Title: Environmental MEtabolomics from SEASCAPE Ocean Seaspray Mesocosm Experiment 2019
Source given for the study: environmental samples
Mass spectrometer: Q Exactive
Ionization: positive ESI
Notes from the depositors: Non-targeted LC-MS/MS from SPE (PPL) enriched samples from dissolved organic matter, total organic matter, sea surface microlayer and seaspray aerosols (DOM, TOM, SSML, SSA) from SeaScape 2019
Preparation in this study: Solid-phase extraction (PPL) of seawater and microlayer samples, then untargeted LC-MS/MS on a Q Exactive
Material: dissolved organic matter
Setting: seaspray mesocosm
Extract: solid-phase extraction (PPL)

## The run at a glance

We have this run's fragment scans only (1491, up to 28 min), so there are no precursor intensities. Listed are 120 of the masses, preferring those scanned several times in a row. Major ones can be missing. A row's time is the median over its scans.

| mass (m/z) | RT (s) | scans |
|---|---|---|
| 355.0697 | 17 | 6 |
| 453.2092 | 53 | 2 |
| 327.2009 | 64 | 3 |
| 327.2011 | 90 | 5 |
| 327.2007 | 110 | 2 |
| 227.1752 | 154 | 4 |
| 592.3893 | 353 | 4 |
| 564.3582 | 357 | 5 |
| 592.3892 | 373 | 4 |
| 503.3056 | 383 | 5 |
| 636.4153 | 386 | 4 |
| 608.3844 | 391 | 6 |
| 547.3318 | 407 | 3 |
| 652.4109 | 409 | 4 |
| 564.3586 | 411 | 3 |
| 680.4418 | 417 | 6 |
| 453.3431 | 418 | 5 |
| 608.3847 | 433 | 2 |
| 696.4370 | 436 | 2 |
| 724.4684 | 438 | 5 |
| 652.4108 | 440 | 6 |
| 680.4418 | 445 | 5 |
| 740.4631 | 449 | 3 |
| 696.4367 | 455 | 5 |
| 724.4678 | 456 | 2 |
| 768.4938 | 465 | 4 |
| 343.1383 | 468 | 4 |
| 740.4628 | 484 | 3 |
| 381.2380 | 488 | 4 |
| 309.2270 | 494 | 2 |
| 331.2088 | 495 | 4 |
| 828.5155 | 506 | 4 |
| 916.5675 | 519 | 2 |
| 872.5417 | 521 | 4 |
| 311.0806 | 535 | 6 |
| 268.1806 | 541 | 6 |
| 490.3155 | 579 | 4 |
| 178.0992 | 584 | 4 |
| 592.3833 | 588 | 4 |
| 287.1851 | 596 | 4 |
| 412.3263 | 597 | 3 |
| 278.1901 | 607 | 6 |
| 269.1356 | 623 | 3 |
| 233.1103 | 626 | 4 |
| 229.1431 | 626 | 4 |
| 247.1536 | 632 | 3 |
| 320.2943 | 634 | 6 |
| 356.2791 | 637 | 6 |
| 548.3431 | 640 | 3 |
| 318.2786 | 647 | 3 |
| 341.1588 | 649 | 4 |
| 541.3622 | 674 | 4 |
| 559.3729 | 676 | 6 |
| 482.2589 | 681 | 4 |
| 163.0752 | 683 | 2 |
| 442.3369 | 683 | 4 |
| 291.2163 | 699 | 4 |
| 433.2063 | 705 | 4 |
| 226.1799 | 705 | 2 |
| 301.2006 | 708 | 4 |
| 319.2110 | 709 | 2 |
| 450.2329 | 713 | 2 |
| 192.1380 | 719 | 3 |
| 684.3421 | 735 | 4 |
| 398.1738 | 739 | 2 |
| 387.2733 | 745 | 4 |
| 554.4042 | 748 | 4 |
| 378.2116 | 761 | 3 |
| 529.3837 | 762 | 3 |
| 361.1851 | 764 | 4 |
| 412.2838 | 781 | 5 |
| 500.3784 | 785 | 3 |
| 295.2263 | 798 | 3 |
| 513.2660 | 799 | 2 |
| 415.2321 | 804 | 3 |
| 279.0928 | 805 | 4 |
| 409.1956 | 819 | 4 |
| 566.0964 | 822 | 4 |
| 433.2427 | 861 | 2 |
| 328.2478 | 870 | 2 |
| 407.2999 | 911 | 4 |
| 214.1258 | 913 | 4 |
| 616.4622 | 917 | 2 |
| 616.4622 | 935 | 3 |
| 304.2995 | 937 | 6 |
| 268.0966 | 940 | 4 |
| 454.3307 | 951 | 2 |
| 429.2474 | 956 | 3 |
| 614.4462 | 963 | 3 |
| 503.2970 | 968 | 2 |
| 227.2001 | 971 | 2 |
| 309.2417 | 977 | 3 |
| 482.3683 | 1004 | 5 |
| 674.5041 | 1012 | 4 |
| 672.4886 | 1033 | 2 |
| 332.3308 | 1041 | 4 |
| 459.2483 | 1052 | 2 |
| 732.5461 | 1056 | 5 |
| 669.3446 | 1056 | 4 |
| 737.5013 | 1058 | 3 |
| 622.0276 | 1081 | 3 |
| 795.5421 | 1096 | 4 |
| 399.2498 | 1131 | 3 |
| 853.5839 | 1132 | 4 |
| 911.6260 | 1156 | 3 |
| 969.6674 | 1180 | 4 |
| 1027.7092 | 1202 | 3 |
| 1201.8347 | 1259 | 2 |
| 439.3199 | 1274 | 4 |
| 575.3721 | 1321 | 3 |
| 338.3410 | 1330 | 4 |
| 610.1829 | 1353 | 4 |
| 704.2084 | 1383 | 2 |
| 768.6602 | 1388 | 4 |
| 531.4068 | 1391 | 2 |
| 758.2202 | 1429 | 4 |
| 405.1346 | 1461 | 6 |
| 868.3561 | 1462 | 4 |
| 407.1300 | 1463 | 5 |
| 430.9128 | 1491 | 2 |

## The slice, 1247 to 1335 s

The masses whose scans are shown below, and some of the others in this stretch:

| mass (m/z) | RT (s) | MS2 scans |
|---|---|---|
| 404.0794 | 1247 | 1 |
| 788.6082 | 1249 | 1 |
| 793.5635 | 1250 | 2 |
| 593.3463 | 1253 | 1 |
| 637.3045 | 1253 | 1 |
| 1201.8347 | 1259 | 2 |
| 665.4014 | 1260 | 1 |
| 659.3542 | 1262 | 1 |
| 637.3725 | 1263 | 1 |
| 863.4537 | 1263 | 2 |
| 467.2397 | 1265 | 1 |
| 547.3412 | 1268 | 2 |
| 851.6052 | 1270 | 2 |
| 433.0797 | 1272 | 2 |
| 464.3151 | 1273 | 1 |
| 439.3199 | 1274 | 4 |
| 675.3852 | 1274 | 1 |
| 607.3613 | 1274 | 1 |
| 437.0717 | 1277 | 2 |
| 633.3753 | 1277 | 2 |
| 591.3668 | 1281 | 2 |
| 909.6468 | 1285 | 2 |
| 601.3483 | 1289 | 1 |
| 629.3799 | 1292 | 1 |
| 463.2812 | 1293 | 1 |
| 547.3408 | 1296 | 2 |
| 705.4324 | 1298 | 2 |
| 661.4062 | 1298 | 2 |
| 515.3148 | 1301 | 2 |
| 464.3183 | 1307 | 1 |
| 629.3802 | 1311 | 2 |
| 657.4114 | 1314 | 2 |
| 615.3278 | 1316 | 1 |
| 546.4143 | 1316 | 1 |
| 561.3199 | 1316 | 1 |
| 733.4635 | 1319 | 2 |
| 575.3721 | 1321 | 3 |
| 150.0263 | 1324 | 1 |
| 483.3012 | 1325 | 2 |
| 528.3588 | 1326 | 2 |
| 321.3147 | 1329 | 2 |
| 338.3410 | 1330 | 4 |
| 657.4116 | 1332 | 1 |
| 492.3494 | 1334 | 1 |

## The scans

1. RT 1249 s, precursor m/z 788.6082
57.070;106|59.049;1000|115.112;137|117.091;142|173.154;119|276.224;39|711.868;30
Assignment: Peaks explained: 173.154 C10H21O2+, 117.091 C6H13O2+, 115.112 C7H15O+, 59.049 C3H7O+, 57.070 C4H9+. Likely formula C40H82O13 ([M+NH4]+, ion C40H86NO13+). Estimated probability 0.87.
Chance of each structure for C40H82O13 [M+NH4]+: CCCCOCC(C)OCC(C)OCC(C)OCC(C)OCC(C)OCC(C)OCC(C)OCC(C)OCC(C)OCC(C)OCC(C)OCC(C)O: 0.40; CCCCOC(C)COC(C)COC(C)COC(C)COC(C)COC(C)COC(C)COC(C)COC(C)COC(C)COC(C)COC(C)CO: 0.26; other: 0.34

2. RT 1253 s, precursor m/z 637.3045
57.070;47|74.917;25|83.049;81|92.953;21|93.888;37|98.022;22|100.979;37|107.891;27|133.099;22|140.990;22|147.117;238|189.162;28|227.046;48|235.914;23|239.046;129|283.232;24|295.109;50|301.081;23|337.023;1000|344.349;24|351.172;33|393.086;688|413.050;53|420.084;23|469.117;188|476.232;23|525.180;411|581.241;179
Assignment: Mass differences fit C4H8 to 581.241. Peaks explained: 525.180 C25H35O8P2+, 393.086 C15H23O8P2+, 337.023 C11H15O8P2+. [M+H]+ of C33H50O8P2; best candidate, uncertain: CC(C)(C)c1ccc(OP2(=O)OCC3(CO2)COP(=O)(Oc2ccc(C(C)(C)C)cc2C(C)(C)C)OC3)c(C(C)(C)C)c1. Estimated probability 0.63.
Chance of each structure for C33H50O8P2 [M+H]+: CC(C)(C)c1ccc(OP2(=O)OCC3(CO2)COP(=O)(Oc2ccc(C(C)(C)C)cc2C(C)(C)C)OC3)c(C(C)(C)C)c1: 0.63; other: 0.37

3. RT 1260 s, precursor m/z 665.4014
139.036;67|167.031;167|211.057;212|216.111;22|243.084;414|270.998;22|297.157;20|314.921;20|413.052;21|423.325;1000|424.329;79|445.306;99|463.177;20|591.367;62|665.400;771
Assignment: Candidate ion formulas, none certain: C38H58NaO8+, score 0.29. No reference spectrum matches.

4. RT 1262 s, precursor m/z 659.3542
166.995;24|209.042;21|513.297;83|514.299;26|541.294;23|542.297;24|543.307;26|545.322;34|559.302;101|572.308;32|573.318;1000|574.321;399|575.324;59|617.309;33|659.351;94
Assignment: Best ion formula, uncertain: C38H52NaO8+. This ion alone may not settle the call. Estimated probability 0.79.

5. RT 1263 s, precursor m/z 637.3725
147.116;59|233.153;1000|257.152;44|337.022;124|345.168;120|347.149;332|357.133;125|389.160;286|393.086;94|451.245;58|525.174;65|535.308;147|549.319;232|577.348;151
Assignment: Fragment formulas: 549.319 C34H45O6+, 389.160 C21H25O7+, 357.133 C20H21O6+, 347.149 C19H23O6+, 233.153 C15H21O2+, 147.116 C11H15+. Likely formula C38H52O8 ([M+H]+, ion C38H53O8+). Estimated probability 0.70.

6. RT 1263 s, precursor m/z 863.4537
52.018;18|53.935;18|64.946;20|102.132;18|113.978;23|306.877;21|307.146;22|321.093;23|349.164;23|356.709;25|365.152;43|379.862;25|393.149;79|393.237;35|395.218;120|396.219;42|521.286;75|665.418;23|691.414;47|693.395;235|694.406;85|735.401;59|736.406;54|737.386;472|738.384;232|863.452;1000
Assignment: Likely formula C47H68O13 ([M+Na]+, ion C47H68NaO13+). This ion alone may not settle the call. Estimated probability 0.90.

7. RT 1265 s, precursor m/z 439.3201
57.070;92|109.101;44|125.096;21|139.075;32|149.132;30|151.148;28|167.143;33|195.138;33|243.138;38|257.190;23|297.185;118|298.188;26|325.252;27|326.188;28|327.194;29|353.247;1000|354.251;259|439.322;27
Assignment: Assigned ions: 353.247 C24H33O2+, 297.185 C20H25O2+, 109.101 C8H13+, 57.070 C4H9+. The ion is C29H43O3+. Estimated probability 0.97.

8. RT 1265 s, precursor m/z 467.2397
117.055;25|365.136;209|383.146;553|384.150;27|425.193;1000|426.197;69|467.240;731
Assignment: Mass differences fit C3H6 to 425.193. Candidate ion formulas, none certain: C21H40O9P+, score 0.68; C26H36NaO6+, score 0.25. If right, neutral C21H39O9P, [M+H]+. If C21H40O9P+: assigned product ions: 425.193 C18H34O9P+, 383.146 C15H28O9P+, 365.136 C15H26O8P+. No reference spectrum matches.

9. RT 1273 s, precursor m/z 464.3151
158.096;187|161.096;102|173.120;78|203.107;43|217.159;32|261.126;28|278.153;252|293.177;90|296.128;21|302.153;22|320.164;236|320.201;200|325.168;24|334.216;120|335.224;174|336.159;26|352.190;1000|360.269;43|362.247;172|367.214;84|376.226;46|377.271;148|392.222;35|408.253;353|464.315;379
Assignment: The ion is C30H42NO3+. Estimated probability 0.92.

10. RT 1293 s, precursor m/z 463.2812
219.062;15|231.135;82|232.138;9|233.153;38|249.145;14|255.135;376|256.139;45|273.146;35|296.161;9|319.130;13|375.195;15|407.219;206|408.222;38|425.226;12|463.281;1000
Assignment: Assigned ions: 407.219 C24H32NaO4+, 255.135 C15H20NaO2+, 231.135 C13H20NaO2+. Likely formula C28H40O4 ([M+Na]+, ion C28H40NaO4+). Estimated probability 0.98.
Chance of each structure for C28H40O4 [M+Na]+: CCCCCC=CC(C)=CC=CC(=O)OC1CCC2C(O)c3occ(C)c3CC2(C)C1C: 0.06; CCCCCC=CC(C)=CC=CC(=O)OC1CCC2C(=O)C(=O)C(=C(C)C)CC2(C)C1C (in silico): 0.06; other: 0.88

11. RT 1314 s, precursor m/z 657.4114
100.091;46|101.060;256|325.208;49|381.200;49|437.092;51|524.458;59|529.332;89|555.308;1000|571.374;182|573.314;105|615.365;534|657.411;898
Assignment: Mass differences fit C3H6 to 615.365. Fragments with one fitting formula: 101.060 C5H9O2+. No confident formula. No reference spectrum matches.

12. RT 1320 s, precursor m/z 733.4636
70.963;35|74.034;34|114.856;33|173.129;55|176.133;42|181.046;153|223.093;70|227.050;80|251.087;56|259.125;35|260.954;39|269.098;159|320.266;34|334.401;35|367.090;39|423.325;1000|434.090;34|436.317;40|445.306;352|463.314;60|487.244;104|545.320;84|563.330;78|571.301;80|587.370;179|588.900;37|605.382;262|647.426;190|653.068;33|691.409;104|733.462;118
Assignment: Likely formula C43H66O8 ([M+Na]+, ion C43H66NaO8+). Estimated probability 0.78.

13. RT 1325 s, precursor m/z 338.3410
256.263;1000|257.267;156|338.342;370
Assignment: [M+H]+ of C22H43NO; probably N-cyclohexylhexadecanamide, CCCCCCCCCCCCCCCC(=O)NC1CCCCC1 or a near isomer. Estimated probability 0.75. Class: Fatty Acyls.

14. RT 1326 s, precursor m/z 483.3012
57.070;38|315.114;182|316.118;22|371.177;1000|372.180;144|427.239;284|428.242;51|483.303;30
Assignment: Mass differences fit C4H8 to 427.239. Likely formula C30H43O3P ([M+H]+, ion C30H44O3P+). Estimated probability 0.82.
Chance of each structure for C30H43O3P [M+H]+: CC(C)(C)c1cc2c(c(C(C)(C)C)c1)OP(C=O)Oc1c(cc(C(C)(C)C)cc1C(C)(C)C)C2: 0.21; other: 0.79

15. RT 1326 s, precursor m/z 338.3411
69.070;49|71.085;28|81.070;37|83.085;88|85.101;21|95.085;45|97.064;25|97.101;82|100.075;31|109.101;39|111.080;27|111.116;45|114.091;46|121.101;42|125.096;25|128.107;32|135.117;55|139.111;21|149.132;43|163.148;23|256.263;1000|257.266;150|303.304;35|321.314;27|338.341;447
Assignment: Likely formula C22H43NO ([M+H]+, ion C22H44NO+). Estimated probability 0.70.
Chance of each structure for C22H43NO [M+H]+: N-cyclohexylhexadecanamide, CCCCCCCCCCCCCCCC(=O)NC1CCCCC1: 0.11; other: 0.89

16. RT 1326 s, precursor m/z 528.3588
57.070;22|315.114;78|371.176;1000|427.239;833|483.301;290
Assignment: Mass differences fit C2H7N to 483.301. Candidate ion formulas, none certain: C32H51NO3P+, score 0.21. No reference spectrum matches.

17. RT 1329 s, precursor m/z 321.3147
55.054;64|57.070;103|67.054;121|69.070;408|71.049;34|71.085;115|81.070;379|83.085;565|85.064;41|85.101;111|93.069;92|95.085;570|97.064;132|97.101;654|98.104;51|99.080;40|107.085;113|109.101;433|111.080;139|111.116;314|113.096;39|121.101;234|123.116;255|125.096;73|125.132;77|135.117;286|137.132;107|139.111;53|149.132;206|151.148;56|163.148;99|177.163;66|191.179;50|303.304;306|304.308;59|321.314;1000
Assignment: Appears at about the same time as scan 13, and together they fit one molecule, C22H43NO, as [M+H]+ there and [M+H-NH3]+ here. That would make the ion C22H41O+.

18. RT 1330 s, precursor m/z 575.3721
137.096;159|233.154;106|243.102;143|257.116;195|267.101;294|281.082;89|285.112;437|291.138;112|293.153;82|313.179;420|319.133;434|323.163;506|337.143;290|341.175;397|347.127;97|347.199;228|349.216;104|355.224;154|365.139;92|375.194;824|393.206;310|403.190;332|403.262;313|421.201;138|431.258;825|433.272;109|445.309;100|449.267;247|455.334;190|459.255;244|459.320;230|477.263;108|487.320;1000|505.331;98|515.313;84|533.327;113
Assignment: Fragments with one fitting formula: 137.096 C9H13O+. Candidate ion formulas, none certain: C37H51O5+, score 0.76. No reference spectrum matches.

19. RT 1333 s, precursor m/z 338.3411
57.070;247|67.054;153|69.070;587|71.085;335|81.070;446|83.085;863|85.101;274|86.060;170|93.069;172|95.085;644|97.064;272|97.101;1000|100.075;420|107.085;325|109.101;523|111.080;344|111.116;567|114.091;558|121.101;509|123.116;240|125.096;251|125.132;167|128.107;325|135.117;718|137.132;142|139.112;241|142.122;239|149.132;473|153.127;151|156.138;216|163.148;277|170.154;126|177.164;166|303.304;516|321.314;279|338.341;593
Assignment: Mass differences fit NH3 to 321.314, H2O + NH3 to 303.304. Fragments: 135.117 C10H15+, 111.116 C8H15+, 97.101 C7H13+, 95.085 C7H11+, 83.085 C6H11+, 69.070 C5H9+. Likely formula C22H43NO ([M+H]+, ion C22H44NO+). Estimated probability 0.96. Class: Fatty Acyls.

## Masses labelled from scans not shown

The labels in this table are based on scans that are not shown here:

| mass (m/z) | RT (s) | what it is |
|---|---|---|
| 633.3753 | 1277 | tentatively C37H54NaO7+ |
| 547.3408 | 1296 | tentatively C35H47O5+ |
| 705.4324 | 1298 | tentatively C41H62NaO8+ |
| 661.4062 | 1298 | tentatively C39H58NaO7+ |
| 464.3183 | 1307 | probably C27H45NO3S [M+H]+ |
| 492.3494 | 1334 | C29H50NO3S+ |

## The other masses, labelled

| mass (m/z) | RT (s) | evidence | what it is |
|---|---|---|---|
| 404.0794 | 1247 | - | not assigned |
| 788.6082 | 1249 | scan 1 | probably C40H82O13 [M+NH4]+ |
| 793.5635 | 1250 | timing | probably [M+Na]+ of the molecule that gives 788.6082 (C40H82O13) |
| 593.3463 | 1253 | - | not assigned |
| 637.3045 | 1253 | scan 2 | tentatively CC(C)(C)c1ccc(OP2(=O)OCC3(CO2)COP(=O)(Oc2ccc(C(C)(C)C)cc2C(C)(C)C)OC3)c(C(C)(C)C)c1, C33H50O8P2 [M+H]+, usually a lab contaminant |
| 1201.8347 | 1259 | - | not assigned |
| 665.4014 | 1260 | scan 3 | not assigned |
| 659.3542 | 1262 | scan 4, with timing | probably [M+Na]+ of the molecule that gives 637.3725 (C38H52O8) |
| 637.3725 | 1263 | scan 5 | probably C38H52O8 [M+H]+ |
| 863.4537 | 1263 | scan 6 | probably C47H68O13 [M+Na]+ |
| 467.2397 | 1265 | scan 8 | not assigned |
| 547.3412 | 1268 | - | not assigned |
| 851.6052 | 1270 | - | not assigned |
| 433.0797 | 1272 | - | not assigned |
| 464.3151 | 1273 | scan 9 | C30H42NO3+ |
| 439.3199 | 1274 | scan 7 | C29H43O3+ |
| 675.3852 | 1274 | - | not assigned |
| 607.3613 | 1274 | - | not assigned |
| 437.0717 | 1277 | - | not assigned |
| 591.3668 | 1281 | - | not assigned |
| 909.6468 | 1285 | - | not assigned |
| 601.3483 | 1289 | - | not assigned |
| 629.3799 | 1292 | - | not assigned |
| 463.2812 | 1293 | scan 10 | probably C28H40O4 [M+Na]+ |
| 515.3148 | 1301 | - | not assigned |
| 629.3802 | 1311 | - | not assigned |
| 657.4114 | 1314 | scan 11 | not assigned |
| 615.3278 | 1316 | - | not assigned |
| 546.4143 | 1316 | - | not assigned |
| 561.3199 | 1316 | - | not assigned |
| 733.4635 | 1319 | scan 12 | probably C43H66O8 [M+Na]+ |
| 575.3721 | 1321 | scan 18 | not assigned |
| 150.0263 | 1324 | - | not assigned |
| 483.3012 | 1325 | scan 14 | probably C30H43O3P [M+H]+ |
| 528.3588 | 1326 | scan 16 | not assigned |
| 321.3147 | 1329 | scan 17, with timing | probably [M+H-NH3]+ of the molecule that gives 338.3410 (likely N-cyclohexylhexadecanamide or an isomer), usually a lab contaminant |
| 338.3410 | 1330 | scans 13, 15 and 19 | likely N-cyclohexylhexadecanamide or an isomer, C22H43NO [M+H]+, usually a lab contaminant |
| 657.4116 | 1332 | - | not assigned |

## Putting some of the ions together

- At 1249 s, 2 masses probably come from one molecule, C40H82O13: 788.6082 [M+NH4]+ and 793.5635 [M+Na]+.
- At 1263 s, 2 masses probably come from one molecule, C38H52O8: 637.3725 [M+H]+ and 659.3542 [M+Na]+.
- At 1330 s, 2 masses probably come from one molecule, likely N-cyclohexylhexadecanamide or an isomer (C22H43NO), usually a lab contaminant: 338.3410 [M+H]+ and 321.3147 [M+H-NH3]+.